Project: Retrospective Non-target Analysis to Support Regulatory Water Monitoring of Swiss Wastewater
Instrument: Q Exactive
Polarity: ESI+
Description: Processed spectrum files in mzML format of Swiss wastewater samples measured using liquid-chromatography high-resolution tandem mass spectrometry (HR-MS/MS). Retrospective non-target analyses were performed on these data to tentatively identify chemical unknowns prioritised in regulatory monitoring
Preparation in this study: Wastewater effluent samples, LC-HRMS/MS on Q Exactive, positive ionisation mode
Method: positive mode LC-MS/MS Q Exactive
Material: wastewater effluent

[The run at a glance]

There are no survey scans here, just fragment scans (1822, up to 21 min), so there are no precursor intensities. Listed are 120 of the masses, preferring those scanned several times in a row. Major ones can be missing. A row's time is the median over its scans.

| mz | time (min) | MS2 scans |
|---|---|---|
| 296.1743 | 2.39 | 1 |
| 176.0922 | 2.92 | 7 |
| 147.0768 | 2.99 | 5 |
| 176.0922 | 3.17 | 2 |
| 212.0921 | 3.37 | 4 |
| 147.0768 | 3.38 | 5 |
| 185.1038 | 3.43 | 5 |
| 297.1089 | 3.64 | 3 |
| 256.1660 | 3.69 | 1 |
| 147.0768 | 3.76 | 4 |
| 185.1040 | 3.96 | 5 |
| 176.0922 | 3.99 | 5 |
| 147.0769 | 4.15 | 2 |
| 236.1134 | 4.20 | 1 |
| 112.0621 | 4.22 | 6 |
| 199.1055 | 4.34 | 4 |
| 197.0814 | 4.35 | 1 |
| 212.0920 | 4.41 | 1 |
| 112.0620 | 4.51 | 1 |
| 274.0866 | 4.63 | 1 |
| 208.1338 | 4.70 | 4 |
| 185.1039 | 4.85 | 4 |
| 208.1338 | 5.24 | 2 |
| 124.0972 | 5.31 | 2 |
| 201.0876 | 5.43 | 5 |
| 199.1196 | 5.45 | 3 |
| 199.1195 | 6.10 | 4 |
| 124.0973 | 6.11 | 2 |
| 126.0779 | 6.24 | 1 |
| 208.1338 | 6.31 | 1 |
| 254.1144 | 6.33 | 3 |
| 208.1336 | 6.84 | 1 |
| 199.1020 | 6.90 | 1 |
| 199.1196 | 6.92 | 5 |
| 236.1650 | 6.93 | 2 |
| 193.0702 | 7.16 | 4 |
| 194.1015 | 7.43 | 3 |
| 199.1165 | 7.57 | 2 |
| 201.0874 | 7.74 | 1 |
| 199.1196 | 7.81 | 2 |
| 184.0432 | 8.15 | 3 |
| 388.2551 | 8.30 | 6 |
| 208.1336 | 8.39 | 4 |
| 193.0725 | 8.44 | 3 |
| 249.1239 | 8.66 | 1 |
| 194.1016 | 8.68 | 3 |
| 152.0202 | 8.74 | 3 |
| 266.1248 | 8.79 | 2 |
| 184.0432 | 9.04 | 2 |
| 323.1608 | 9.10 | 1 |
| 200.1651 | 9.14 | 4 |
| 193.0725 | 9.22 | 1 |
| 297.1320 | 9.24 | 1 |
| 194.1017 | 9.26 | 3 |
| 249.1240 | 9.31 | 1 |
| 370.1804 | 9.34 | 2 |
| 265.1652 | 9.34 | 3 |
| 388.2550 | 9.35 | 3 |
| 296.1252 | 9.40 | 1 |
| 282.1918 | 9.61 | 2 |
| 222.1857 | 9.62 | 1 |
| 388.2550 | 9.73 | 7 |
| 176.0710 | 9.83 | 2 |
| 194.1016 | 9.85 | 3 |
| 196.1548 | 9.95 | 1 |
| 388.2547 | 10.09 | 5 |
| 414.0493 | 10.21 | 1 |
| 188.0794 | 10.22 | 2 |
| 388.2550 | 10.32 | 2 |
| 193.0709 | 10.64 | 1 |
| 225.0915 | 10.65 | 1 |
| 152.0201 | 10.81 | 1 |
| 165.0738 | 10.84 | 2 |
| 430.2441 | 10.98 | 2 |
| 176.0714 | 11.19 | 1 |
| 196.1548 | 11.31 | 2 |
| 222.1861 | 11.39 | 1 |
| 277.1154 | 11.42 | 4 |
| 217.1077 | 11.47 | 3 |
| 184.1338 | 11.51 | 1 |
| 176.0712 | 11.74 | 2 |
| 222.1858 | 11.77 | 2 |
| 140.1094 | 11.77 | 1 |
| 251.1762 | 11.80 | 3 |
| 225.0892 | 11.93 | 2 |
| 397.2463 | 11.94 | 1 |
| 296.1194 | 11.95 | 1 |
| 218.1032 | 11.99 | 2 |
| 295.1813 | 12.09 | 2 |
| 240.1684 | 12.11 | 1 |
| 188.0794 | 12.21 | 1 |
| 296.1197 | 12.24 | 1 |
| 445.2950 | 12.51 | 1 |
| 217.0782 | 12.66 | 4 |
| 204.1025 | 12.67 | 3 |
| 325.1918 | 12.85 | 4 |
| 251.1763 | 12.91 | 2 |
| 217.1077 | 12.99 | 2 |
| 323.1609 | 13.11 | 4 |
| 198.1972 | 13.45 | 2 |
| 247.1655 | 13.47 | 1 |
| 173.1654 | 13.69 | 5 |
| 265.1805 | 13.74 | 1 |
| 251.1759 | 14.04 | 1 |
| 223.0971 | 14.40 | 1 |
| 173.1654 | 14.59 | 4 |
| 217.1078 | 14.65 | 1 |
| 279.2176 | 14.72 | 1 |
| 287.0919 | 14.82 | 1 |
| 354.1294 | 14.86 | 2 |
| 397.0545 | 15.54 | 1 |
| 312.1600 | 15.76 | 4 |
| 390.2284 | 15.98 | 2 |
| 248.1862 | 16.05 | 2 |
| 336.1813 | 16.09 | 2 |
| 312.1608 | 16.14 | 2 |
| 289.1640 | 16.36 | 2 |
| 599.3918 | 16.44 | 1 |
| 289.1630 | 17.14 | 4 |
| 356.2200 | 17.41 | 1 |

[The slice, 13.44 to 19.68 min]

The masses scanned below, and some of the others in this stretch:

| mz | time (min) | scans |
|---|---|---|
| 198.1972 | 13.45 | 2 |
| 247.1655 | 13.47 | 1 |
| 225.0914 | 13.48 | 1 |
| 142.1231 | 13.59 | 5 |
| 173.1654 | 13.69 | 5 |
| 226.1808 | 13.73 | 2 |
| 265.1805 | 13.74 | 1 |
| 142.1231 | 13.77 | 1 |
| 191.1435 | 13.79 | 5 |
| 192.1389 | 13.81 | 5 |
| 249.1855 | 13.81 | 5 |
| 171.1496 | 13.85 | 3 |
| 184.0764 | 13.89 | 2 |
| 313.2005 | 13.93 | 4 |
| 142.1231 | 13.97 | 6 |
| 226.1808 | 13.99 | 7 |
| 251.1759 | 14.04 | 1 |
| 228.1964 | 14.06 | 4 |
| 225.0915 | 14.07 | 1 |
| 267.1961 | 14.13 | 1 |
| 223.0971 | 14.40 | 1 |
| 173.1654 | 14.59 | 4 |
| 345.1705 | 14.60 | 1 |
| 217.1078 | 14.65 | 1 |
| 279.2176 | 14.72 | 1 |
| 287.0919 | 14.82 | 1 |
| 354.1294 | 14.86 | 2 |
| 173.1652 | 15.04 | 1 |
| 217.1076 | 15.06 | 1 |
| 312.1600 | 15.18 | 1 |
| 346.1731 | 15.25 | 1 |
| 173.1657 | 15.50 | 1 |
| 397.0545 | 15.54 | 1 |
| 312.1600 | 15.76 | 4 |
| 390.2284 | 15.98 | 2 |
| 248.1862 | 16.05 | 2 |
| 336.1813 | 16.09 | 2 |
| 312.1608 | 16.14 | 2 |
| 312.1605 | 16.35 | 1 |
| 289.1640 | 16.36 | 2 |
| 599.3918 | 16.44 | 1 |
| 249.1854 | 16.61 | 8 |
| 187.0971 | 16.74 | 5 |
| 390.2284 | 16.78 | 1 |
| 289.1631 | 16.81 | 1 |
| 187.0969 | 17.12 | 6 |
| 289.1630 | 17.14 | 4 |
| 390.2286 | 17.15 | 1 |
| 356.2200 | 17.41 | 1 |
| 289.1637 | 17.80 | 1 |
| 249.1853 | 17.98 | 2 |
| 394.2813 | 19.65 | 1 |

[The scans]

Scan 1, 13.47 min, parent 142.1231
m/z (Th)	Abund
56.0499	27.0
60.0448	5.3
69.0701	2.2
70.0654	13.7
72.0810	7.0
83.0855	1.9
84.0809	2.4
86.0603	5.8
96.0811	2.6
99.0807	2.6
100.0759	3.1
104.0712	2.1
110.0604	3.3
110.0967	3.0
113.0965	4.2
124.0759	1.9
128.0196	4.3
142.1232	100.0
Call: Ion formula C8H16NO+; adduct and structure open.
Fragment ions: m/z 56.0499 C3H6N+; m/z 60.0448 C2H6NO+; m/z 69.0701 C5H9+; m/z 70.0654 C4H8N+; m/z 72.0810 C4H10N+; m/z 83.0855 C6H11+; m/z 84.0809 C5H10N+; m/z 86.0603 C4H8NO+; m/z 96.0811 C6H10N+; m/z 99.0807 C6H11O+; m/z 100.0759 C5H10NO+; m/z 110.0967 C7H12N+; m/z 113.0965 C7H13O+; m/z 142.1232 C8H16NO+ precursor

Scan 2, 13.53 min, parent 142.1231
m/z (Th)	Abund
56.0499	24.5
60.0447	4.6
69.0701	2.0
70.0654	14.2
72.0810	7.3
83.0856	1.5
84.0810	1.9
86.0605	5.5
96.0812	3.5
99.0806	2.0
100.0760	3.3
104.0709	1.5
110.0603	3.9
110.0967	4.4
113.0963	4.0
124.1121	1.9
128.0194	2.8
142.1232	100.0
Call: Ion formula C8H16NO+; adduct and structure open.
Fragment ions: m/z 56.0499 C3H6N+; m/z 60.0447 C2H6NO+; m/z 69.0701 C5H9+; m/z 70.0654 C4H8N+; m/z 72.0810 C4H10N+; m/z 83.0856 C6H11+; m/z 84.0810 C5H10N+; m/z 86.0605 C4H8NO+; m/z 96.0812 C6H10N+; m/z 99.0806 C6H11O+; m/z 100.0760 C5H10NO+; m/z 110.0967 C7H12N+; m/z 113.0963 C7H13O+; m/z 124.1121 C8H14N+; m/z 142.1232 C8H16NO+ precursor

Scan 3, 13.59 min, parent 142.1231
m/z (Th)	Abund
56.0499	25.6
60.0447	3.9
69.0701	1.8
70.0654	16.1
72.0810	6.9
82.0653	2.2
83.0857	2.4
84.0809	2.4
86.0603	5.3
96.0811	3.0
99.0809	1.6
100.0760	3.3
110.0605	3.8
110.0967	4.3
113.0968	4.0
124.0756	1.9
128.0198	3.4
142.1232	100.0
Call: Ion formula C8H16NO+; adduct and structure open.
Fragment ions: m/z 56.0499 C3H6N+; m/z 60.0447 C2H6NO+; m/z 69.0701 C5H9+; m/z 70.0654 C4H8N+; m/z 72.0810 C4H10N+; m/z 82.0653 C5H8N+; m/z 83.0857 C6H11+; m/z 84.0809 C5H10N+; m/z 86.0603 C4H8NO+; m/z 96.0811 C6H10N+; m/z 99.0809 C6H11O+; m/z 100.0760 C5H10NO+; m/z 110.0967 C7H12N+; m/z 113.0968 C7H13O+; m/z 142.1232 C8H16NO+ precursor

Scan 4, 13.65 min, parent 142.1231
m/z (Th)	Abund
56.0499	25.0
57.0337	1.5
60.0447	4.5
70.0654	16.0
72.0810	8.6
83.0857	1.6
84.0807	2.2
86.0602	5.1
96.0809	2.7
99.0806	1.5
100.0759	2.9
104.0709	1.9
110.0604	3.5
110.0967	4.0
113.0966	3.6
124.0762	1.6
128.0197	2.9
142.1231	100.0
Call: Ion formula C8H16NO+; adduct and structure open.
Fragment ions: m/z 56.0499 C3H6N+; m/z 57.0337 C3H5O+; m/z 60.0447 C2H6NO+; m/z 70.0654 C4H8N+; m/z 72.0810 C4H10N+; m/z 83.0857 C6H11+; m/z 84.0807 C5H10N+; m/z 86.0602 C4H8NO+; m/z 96.0809 C6H10N+; m/z 99.0806 C6H11O+; m/z 100.0759 C5H10NO+; m/z 110.0967 C7H12N+; m/z 113.0966 C7H13O+; m/z 142.1231 C8H16NO+ precursor

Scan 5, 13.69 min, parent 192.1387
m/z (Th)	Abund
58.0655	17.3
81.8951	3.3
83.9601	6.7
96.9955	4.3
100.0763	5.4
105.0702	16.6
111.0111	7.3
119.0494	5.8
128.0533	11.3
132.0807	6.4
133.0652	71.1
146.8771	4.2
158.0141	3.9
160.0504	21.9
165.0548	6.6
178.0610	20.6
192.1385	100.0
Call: Ion formula C12H18NO+; adduct and structure open.
Fragment ions: m/z 58.0655 C3H8N+; m/z 100.0763 C5H10NO+; m/z 105.0702 C8H9+; m/z 119.0494 C8H7O+; m/z 132.0807 C9H10N+; m/z 133.0652 C9H9O+; m/z 192.1385 C12H18NO+ precursor

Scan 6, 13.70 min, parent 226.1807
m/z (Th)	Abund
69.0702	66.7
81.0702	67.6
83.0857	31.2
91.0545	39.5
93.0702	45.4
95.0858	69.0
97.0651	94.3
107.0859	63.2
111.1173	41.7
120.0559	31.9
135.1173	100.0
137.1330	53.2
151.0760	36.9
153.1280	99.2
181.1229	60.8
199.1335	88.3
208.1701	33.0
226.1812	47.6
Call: C13H24NO2+; most likely C13H23NO2 as [M+H]+. No structure assigned.
Fragment ions: m/z 69.0702 C5H9+; m/z 81.0702 C6H9+; m/z 83.0857 C6H11+; m/z 91.0545 C7H7+; m/z 93.0702 C7H9+; m/z 95.0858 C7H11+; m/z 97.0651 C6H9O+; m/z 107.0859 C8H11+; m/z 111.1173 C8H15+; m/z 135.1173 C10H15+; m/z 137.1330 C10H17+; m/z 153.1280 C10H17O+; m/z 181.1229 C11H17O2+; m/z 208.1701 C13H22NO+; m/z 226.1812 C13H24NO2+ precursor

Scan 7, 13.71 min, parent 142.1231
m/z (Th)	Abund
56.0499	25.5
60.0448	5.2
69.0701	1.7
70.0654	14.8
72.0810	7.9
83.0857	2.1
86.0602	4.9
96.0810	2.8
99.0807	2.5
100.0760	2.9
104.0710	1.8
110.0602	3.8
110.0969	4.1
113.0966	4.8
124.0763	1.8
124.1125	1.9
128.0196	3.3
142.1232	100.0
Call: Ion formula C8H16NO+; adduct and structure open.
Fragment ions: m/z 56.0499 C3H6N+; m/z 60.0448 C2H6NO+; m/z 69.0701 C5H9+; m/z 70.0654 C4H8N+; m/z 72.0810 C4H10N+; m/z 83.0857 C6H11+; m/z 86.0602 C4H8NO+; m/z 96.0810 C6H10N+; m/z 99.0807 C6H11O+; m/z 100.0760 C5H10NO+; m/z 110.0969 C7H12N+; m/z 113.0966 C7H13O+; m/z 124.1125 C8H14N+; m/z 142.1232 C8H16NO+ precursor

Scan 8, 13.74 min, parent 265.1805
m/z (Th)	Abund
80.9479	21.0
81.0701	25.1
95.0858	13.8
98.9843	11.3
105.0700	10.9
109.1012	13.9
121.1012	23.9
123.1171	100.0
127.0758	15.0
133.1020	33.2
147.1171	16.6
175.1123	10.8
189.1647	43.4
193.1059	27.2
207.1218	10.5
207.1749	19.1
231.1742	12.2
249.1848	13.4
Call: Ion formula C16H25O3+; adduct and structure open.
Fragment ions: m/z 81.0701 C6H9+; m/z 95.0858 C7H11+; m/z 105.0700 C8H9+; m/z 109.1012 C8H13+; m/z 121.1012 C9H13+; m/z 123.1171 C9H15+; m/z 127.0758 C7H11O2+; m/z 133.1020 C10H13+; m/z 147.1171 C11H15+; m/z 175.1123 C12H15O+; m/z 189.1647 C14H21+; m/z 207.1749 C14H23O+

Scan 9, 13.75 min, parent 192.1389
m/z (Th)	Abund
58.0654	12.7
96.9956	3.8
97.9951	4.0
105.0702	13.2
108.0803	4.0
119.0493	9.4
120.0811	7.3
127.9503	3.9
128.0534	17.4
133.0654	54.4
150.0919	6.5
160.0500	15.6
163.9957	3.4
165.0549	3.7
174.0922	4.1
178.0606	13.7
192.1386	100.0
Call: Ion formula C12H18NO+; adduct and structure open.
Fragment ions: m/z 58.0654 C3H8N+; m/z 105.0702 C8H9+; m/z 108.0803 C7H10N+; m/z 119.0493 C8H7O+; m/z 120.0811 C8H10N+; m/z 133.0654 C9H9O+; m/z 150.0919 C9H12NO+; m/z 192.1386 C12H18NO+ precursor

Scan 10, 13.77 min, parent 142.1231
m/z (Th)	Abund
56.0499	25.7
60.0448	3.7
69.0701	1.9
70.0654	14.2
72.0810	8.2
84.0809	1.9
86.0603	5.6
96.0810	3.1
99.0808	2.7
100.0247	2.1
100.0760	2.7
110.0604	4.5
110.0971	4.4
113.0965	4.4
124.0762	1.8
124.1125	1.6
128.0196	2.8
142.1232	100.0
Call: Ion formula C8H16NO+; adduct and structure open.
Fragment ions: m/z 56.0499 C3H6N+; m/z 60.0448 C2H6NO+; m/z 69.0701 C5H9+; m/z 70.0654 C4H8N+; m/z 72.0810 C4H10N+; m/z 84.0809 C5H10N+; m/z 86.0603 C4H8NO+; m/z 96.0810 C6H10N+; m/z 99.0808 C6H11O+; m/z 100.0760 C5H10NO+; m/z 110.0971 C7H12N+; m/z 113.0965 C7H13O+; m/z 124.1125 C8H14N+; m/z 142.1232 C8H16NO+ precursor

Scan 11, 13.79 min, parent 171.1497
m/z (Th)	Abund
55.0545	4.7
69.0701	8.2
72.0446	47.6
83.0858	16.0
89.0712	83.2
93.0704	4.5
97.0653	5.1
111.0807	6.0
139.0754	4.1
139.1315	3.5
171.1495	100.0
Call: Tentatively 3-Cyclohexyl-1,1-dimethylurea, CN(C)C(=O)NC1CCCCC1 (C9H18N2O, [M+H]+).
Fragment ions: m/z 55.0545 C4H7+; m/z 69.0701 C5H9+; m/z 72.0446 C3H6NO+; m/z 83.0858 C6H11+; m/z 89.0712 C3H9N2O+; m/z 93.0704 C7H9+; m/z 97.0653 C6H9O+; m/z 111.0807 C7H11O+; m/z 171.1495 C9H19N2O+ precursor
Ranked candidates for C9H18N2O [M+H]+: 3-Cyclohexyl-1,1-dimethylurea, CN(C)C(=O)NC1CCCCC1 0.63; other 0.37

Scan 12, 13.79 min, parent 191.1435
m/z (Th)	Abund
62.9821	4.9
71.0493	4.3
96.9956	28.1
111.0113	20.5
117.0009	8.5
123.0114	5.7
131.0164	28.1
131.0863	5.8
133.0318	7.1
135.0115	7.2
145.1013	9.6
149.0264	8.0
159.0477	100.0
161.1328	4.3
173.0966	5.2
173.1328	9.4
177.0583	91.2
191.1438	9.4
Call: Best ion formula, uncertain: C13H19O+. Much of the strong signal is not assigned to this ion.

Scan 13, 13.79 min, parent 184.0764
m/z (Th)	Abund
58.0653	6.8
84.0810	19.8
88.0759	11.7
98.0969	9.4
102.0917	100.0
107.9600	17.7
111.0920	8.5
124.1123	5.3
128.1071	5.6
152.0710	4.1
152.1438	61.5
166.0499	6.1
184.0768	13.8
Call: Low-mass fragments fit 111.0920 C6H11N2+, 88.0759 C4H10NO+, 58.0653 C3H8N+.

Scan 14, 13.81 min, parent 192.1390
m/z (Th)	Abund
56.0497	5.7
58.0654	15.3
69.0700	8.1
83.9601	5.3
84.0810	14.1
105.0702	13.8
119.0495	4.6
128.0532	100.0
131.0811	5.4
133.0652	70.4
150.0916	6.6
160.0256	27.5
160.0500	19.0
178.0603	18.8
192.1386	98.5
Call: Ion formula C12H18NO+; adduct and structure open.

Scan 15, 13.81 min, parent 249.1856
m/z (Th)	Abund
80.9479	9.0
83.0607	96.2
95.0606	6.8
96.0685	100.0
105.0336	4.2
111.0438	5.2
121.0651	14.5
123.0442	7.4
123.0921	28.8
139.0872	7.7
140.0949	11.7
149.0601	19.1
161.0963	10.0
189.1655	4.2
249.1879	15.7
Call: Ion formula C16H25O2+; adduct and structure open. A better scan would help confirm this.

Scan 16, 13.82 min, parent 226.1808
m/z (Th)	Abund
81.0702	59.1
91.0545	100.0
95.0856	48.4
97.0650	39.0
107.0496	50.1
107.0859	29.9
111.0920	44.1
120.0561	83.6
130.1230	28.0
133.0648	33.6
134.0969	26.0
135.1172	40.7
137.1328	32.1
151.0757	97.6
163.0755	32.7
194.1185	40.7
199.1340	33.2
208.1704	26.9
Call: C13H24NO2+; most likely C13H23NO2 as [M+H]+. No structure assigned.
Fragment ions: m/z 81.0702 C6H9+; m/z 91.0545 C7H7+; m/z 95.0856 C7H11+; m/z 97.0650 C6H9O+; m/z 107.0496 C7H7O+; m/z 107.0859 C8H11+; m/z 130.1230 C7H16NO+; m/z 135.1172 C10H15+; m/z 137.1328 C10H17+; m/z 208.1704 C13H22NO+

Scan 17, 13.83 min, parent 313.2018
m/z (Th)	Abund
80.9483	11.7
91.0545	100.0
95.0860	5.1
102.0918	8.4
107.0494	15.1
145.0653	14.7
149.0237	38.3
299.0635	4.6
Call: Best ion formula, uncertain: C17H29O5+. The call may need more than this one scan.
Fragment ions: m/z 91.0545 C7H7+; m/z 95.0860 C7H11+; m/z 107.0494 C7H7O+; m/z 145.0653 C10H9O+; m/z 149.0237 C8H5O3+

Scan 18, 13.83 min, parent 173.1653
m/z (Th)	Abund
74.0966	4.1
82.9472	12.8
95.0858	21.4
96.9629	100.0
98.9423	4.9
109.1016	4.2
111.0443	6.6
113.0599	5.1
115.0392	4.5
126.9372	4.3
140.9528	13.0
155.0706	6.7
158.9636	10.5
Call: C9H21N2O+; most likely C9H20N2O as [M+H]+. No structure assigned. Much of the strong signal is not assigned to this ion.

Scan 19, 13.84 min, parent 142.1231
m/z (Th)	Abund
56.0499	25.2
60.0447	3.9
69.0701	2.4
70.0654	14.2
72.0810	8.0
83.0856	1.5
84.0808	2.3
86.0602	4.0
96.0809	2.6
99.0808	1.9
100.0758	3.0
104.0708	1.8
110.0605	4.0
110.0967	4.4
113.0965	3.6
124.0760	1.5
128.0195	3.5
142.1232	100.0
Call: Ion formula C8H16NO+; adduct and structure open.
Fragment ions: m/z 56.0499 C3H6N+; m/z 60.0447 C2H6NO+; m/z 69.0701 C5H9+; m/z 70.0654 C4H8N+; m/z 72.0810 C4H10N+; m/z 83.0856 C6H11+; m/z 84.0808 C5H10N+; m/z 86.0602 C4H8NO+; m/z 96.0809 C6H10N+; m/z 99.0808 C6H11O+; m/z 100.0758 C5H10NO+; m/z 110.0967 C7H12N+; m/z 113.0965 C7H13O+; m/z 142.1232 C8H16NO+ precursor

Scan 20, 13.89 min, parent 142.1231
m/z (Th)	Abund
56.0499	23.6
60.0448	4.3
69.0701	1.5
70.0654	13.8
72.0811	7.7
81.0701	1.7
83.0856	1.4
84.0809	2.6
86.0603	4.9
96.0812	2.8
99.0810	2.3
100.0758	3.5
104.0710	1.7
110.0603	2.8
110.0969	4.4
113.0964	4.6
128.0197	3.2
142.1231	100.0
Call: Ion formula C8H16NO+; adduct and structure open.
Fragment ions: m/z 56.0499 C3H6N+; m/z 60.0448 C2H6NO+; m/z 69.0701 C5H9+; m/z 70.0654 C4H8N+; m/z 72.0811 C4H10N+; m/z 81.0701 C6H9+; m/z 83.0856 C6H11+; m/z 84.0809 C5H10N+; m/z 86.0603 C4H8NO+; m/z 96.0812 C6H10N+; m/z 99.0810 C6H11O+; m/z 100.0758 C5H10NO+; m/z 110.0969 C7H12N+; m/z 113.0964 C7H13O+; m/z 142.1231 C8H16NO+ precursor

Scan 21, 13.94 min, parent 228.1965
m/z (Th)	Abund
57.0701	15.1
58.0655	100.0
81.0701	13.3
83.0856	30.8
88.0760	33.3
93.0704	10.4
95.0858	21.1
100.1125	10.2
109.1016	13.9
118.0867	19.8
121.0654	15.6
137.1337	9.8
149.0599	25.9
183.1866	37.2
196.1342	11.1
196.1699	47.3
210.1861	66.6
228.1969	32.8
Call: Ion formula C13H26NO2+; adduct and structure open.
Fragment ions: m/z 57.0701 C4H9+; m/z 58.0655 C3H8N+; m/z 81.0701 C6H9+; m/z 83.0856 C6H11+; m/z 88.0760 C4H10NO+; m/z 93.0704 C7H9+; m/z 95.0858 C7H11+; m/z 100.1125 C6H14N+; m/z 109.1016 C8H13+; m/z 118.0867 C5H12NO2+; m/z 121.0654 C8H9O+; m/z 137.1337 C10H17+; m/z 196.1699 C12H22NO+; m/z 210.1861 C13H24NO+; m/z 228.1969 C13H26NO2+ precursor

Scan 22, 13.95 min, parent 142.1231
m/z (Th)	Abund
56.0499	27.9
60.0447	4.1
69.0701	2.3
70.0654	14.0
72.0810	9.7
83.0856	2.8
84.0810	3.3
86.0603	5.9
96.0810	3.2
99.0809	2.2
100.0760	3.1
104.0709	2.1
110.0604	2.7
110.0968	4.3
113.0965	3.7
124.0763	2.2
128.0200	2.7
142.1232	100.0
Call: Ion formula C8H16NO+; adduct and structure open.
Fragment ions: m/z 56.0499 C3H6N+; m/z 60.0447 C2H6NO+; m/z 69.0701 C5H9+; m/z 70.0654 C4H8N+; m/z 72.0810 C4H10N+; m/z 83.0856 C6H11+; m/z 84.0810 C5H10N+; m/z 86.0603 C4H8NO+; m/z 96.0810 C6H10N+; m/z 99.0809 C6H11O+; m/z 100.0760 C5H10NO+; m/z 110.0968 C7H12N+; m/z 113.0965 C7H13O+; m/z 142.1232 C8H16NO+ precursor

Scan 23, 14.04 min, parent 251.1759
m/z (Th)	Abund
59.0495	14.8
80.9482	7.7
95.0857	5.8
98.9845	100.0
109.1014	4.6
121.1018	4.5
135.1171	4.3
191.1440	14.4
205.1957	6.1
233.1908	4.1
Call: Best ion formula, uncertain: C14H23N2O2+. The call may need more than this one scan. Much of the strong signal is not assigned to this ion.

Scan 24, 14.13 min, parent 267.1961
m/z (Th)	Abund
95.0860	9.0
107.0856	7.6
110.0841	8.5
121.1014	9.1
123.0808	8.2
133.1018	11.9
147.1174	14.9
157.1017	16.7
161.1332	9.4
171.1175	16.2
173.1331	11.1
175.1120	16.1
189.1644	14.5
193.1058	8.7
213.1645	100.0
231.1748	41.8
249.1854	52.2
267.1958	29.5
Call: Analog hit: aphidicolin | CC1(CO)C(O)CCC2(C)C1CCC1CC3CC12CCC3(O)CO | [M+H-H2O]+ | delta -54.0470 | -C4H6. That gives C16H27O3+. The formula is firmer than the structure.
Fragment ions: m/z 95.0860 C7H11+; m/z 107.0856 C8H11+; m/z 121.1014 C9H13+; m/z 133.1018 C10H13+; m/z 147.1174 C11H15+; m/z 161.1332 C12H17+; m/z 171.1175 C13H15+; m/z 173.1331 C13H17+; m/z 213.1645 C16H21+; m/z 231.1748 C16H23O+; m/z 249.1854 C16H25O2+; m/z 267.1958 C16H27O3+ precursor

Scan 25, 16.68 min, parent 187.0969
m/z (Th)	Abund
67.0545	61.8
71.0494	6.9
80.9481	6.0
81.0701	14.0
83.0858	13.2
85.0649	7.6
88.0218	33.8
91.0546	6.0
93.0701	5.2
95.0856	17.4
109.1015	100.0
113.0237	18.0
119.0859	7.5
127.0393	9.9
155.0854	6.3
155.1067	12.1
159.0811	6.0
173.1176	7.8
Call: C9H15O4+; most likely C9H14O4 as [M+H]+. No structure assigned.
Fragment ions: m/z 67.0545 C5H7+; m/z 71.0494 C4H7O+; m/z 81.0701 C6H9+; m/z 83.0858 C6H11+; m/z 85.0649 C5H9O+; m/z 91.0546 C7H7+; m/z 93.0701 C7H9+; m/z 95.0856 C7H11+; m/z 109.1015 C8H13+; m/z 113.0237 C5H5O3+; m/z 127.0393 C6H7O3+

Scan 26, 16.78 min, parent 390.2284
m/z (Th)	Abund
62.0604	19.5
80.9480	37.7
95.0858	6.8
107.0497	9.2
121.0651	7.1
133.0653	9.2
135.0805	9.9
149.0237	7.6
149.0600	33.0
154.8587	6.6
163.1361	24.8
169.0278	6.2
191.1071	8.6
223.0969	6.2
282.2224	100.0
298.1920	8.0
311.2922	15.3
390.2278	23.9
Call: Low-mass fragments fit 135.0805 C9H11O+, 121.0651 C8H9O+, 107.0497 C7H7O+, 95.0858 C7H11+, 62.0604 C2H8NO+.

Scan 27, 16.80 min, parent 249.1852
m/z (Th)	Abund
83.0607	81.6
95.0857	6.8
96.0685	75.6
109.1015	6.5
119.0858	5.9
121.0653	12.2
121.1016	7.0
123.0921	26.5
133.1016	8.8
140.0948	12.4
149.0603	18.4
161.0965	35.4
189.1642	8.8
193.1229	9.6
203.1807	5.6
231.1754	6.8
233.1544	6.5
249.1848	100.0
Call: Ion formula C16H25O2+; adduct and structure open. A better scan would help confirm this.

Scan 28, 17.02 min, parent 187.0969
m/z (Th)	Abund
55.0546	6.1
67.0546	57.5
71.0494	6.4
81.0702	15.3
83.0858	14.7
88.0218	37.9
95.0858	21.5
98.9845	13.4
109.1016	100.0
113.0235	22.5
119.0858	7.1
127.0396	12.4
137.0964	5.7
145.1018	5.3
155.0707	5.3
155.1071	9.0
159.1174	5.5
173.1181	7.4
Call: C9H15O4+; most likely C9H14O4 as [M+H]+. No structure assigned.
Fragment ions: m/z 55.0546 C4H7+; m/z 67.0546 C5H7+; m/z 71.0494 C4H7O+; m/z 81.0702 C6H9+; m/z 83.0858 C6H11+; m/z 95.0858 C7H11+; m/z 109.1016 C8H13+; m/z 113.0235 C5H5O3+; m/z 127.0396 C6H7O3+; m/z 155.0707 C8H11O3+

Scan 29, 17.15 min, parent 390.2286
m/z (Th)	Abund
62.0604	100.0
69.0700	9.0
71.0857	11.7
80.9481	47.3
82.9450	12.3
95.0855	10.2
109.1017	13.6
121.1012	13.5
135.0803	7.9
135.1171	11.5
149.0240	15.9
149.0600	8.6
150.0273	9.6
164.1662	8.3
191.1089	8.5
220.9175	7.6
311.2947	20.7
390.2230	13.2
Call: Low-mass fragments fit 135.1171 C10H15+, 121.1012 C9H13+, 109.1017 C8H13+, 95.0855 C7H11+, 71.0857 C5H11+, 69.0700 C5H9+, 62.0604 C2H8NO+.

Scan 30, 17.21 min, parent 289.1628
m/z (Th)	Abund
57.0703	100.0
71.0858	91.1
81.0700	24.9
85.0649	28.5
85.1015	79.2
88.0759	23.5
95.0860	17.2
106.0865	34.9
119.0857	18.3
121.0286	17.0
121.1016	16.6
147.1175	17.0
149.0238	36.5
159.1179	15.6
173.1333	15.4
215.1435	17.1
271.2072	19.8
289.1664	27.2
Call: Low-mass fragments fit 173.1333 C13H17+, 147.1175 C11H15+, 121.1016 C9H13+, 119.0857 C9H11+, 106.0865 C4H12NO2+, 95.0860 C7H11+, 88.0759 C4H10NO+, 85.1015 C6H13+, 85.0649 C5H9O+, 81.0700 C6H9+, 71.0858 C5H11+, 57.0703 C4H9+.

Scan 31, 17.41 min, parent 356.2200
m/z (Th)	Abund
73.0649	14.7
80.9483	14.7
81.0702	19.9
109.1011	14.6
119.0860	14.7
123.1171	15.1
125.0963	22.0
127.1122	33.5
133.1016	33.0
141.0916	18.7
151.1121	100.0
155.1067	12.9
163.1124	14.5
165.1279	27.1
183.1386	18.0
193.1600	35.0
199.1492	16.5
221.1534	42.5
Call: Low-mass fragments fit 165.1279 C11H17O+, 163.1124 C11H15O+, 155.1067 C9H15O2+, 151.1121 C10H15O+, 141.0916 C8H13O2+, 133.1016 C10H13+, 127.1122 C8H15O+, 125.0963 C8H13O+, 123.1171 C9H15+, 119.0860 C9H11+, 109.1011 C8H13+, 81.0702 C6H9+, 73.0649 C4H9O+.

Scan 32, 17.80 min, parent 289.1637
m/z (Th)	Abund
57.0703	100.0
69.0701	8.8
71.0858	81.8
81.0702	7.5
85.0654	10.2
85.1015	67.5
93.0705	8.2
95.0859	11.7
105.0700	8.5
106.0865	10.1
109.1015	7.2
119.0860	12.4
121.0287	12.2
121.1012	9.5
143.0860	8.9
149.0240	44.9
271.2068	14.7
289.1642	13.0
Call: Low-mass fragments fit 143.0860 C11H11+, 121.1012 C9H13+, 119.0860 C9H11+, 109.1015 C8H13+, 106.0865 C4H12NO2+, 105.0700 C8H9+, 95.0859 C7H11+, 93.0705 C7H9+, 85.1015 C6H13+, 85.0654 C5H9O+, 81.0702 C6H9+, 71.0858 C5H11+, 69.0701 C5H9+, 57.0703 C4H9+.

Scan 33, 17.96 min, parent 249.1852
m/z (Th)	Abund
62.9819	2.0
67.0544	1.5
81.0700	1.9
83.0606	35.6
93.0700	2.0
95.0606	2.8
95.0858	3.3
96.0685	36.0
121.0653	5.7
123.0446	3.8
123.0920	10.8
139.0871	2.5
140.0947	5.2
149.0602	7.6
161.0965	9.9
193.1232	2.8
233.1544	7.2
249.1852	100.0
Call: Ion formula C16H25O2+; adduct and structure open. A better scan would help confirm this.

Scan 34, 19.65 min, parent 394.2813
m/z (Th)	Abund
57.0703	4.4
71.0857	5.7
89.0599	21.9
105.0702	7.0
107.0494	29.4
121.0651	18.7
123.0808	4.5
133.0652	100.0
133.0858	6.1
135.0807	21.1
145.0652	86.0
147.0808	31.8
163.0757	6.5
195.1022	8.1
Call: Ranked ion formulas (unconfirmed): C19H40NO7+, score 0.73. The first would be C19H36O7 as [M+NH4]+. Assuming C19H40NO7+: fragments: 195.1022 C11H15O3+, 163.0757 C10H11O2+, 147.0808 C10H11O+, 145.0652 C10H9O+, 135.0807 C9H11O+, 133.0858 C6H13O3+, 133.0652 C9H9O+, 123.0808 C8H11O+, 121.0651 C8H9O+, 107.0494 C7H7O+, 105.0702 C8H9+, 89.0599 C4H9O2+, 71.0857 C5H11+, 57.0703 C4H9+.

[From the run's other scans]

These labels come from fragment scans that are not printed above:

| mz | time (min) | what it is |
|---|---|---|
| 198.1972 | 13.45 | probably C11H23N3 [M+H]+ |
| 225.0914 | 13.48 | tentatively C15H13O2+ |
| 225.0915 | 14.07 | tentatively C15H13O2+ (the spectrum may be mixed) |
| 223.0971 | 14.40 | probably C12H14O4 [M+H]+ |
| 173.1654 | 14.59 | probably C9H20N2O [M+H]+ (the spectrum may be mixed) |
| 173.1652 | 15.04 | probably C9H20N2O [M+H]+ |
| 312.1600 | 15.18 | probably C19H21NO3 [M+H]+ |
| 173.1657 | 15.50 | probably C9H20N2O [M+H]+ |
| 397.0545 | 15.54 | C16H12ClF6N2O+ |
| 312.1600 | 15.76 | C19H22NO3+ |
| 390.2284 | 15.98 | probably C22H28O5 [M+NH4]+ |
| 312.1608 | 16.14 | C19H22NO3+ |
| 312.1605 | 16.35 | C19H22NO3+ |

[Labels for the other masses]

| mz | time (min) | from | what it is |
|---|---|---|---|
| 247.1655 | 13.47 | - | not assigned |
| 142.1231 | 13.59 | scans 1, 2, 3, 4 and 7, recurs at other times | C8H16NO+ (perhaps background, or a peak's tail) |
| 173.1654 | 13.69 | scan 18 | probably C9H20N2O [M+H]+ (the spectrum may be mixed) |
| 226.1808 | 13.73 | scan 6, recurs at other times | probably C13H23NO2 [M+H]+ (perhaps background, or a peak's tail) |
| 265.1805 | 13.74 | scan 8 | C16H25O3+ |
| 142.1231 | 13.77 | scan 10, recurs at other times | C8H16NO+ (perhaps background, or a peak's tail) |
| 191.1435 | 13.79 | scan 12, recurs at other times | tentatively C13H19O+ (the spectrum may be mixed) (perhaps background, or a peak's tail) |
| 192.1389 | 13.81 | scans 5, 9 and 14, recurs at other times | C12H18NO+ (perhaps background, or a peak's tail) |
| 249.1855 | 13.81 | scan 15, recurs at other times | probably C16H25O2+ (perhaps background, or a peak's tail) |
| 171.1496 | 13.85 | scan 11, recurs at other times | tentatively 3-Cyclohexyl-1,1-dimethylurea, C9H18N2O [M+H]+ (perhaps background, or a peak's tail) |
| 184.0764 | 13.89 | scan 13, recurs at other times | not assigned (perhaps background, or a peak's tail) |
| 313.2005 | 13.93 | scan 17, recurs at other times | tentatively C17H29O5+ (perhaps background, or a peak's tail) |
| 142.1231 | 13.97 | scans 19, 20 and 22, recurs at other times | C8H16NO+ (perhaps background, or a peak's tail) |
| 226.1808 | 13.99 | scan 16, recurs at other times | probably C13H23NO2 [M+H]+ (perhaps background, or a peak's tail) |
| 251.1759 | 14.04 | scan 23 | tentatively C14H23N2O2+ (the spectrum may be mixed) |
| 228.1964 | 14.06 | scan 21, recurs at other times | C13H26NO2+ (perhaps background, or a peak's tail) |
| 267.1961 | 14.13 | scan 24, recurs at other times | C16H27O3+ (perhaps background, or a peak's tail) |
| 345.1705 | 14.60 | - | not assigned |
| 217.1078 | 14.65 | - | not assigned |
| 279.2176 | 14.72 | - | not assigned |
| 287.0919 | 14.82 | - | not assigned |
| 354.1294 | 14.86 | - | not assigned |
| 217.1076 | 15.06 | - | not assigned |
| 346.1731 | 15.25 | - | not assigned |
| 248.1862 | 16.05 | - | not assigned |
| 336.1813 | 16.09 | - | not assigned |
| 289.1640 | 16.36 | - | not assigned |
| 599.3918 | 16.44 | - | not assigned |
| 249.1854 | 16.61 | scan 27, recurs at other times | probably C16H25O2+ (perhaps background, or a peak's tail) |
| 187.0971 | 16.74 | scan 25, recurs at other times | probably C9H14O4 [M+H]+ (perhaps background, or a peak's tail) |
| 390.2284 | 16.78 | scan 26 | not assigned |
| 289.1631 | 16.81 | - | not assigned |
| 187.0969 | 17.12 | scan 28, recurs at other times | probably C9H14O4 [M+H]+ (perhaps background, or a peak's tail) |
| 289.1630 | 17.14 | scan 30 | not assigned |
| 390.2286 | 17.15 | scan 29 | not assigned |
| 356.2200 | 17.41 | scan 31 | not assigned |
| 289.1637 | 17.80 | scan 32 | not assigned |
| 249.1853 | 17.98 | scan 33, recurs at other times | probably C16H25O2+ (perhaps background, or a peak's tail) |
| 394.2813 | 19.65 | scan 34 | not assigned |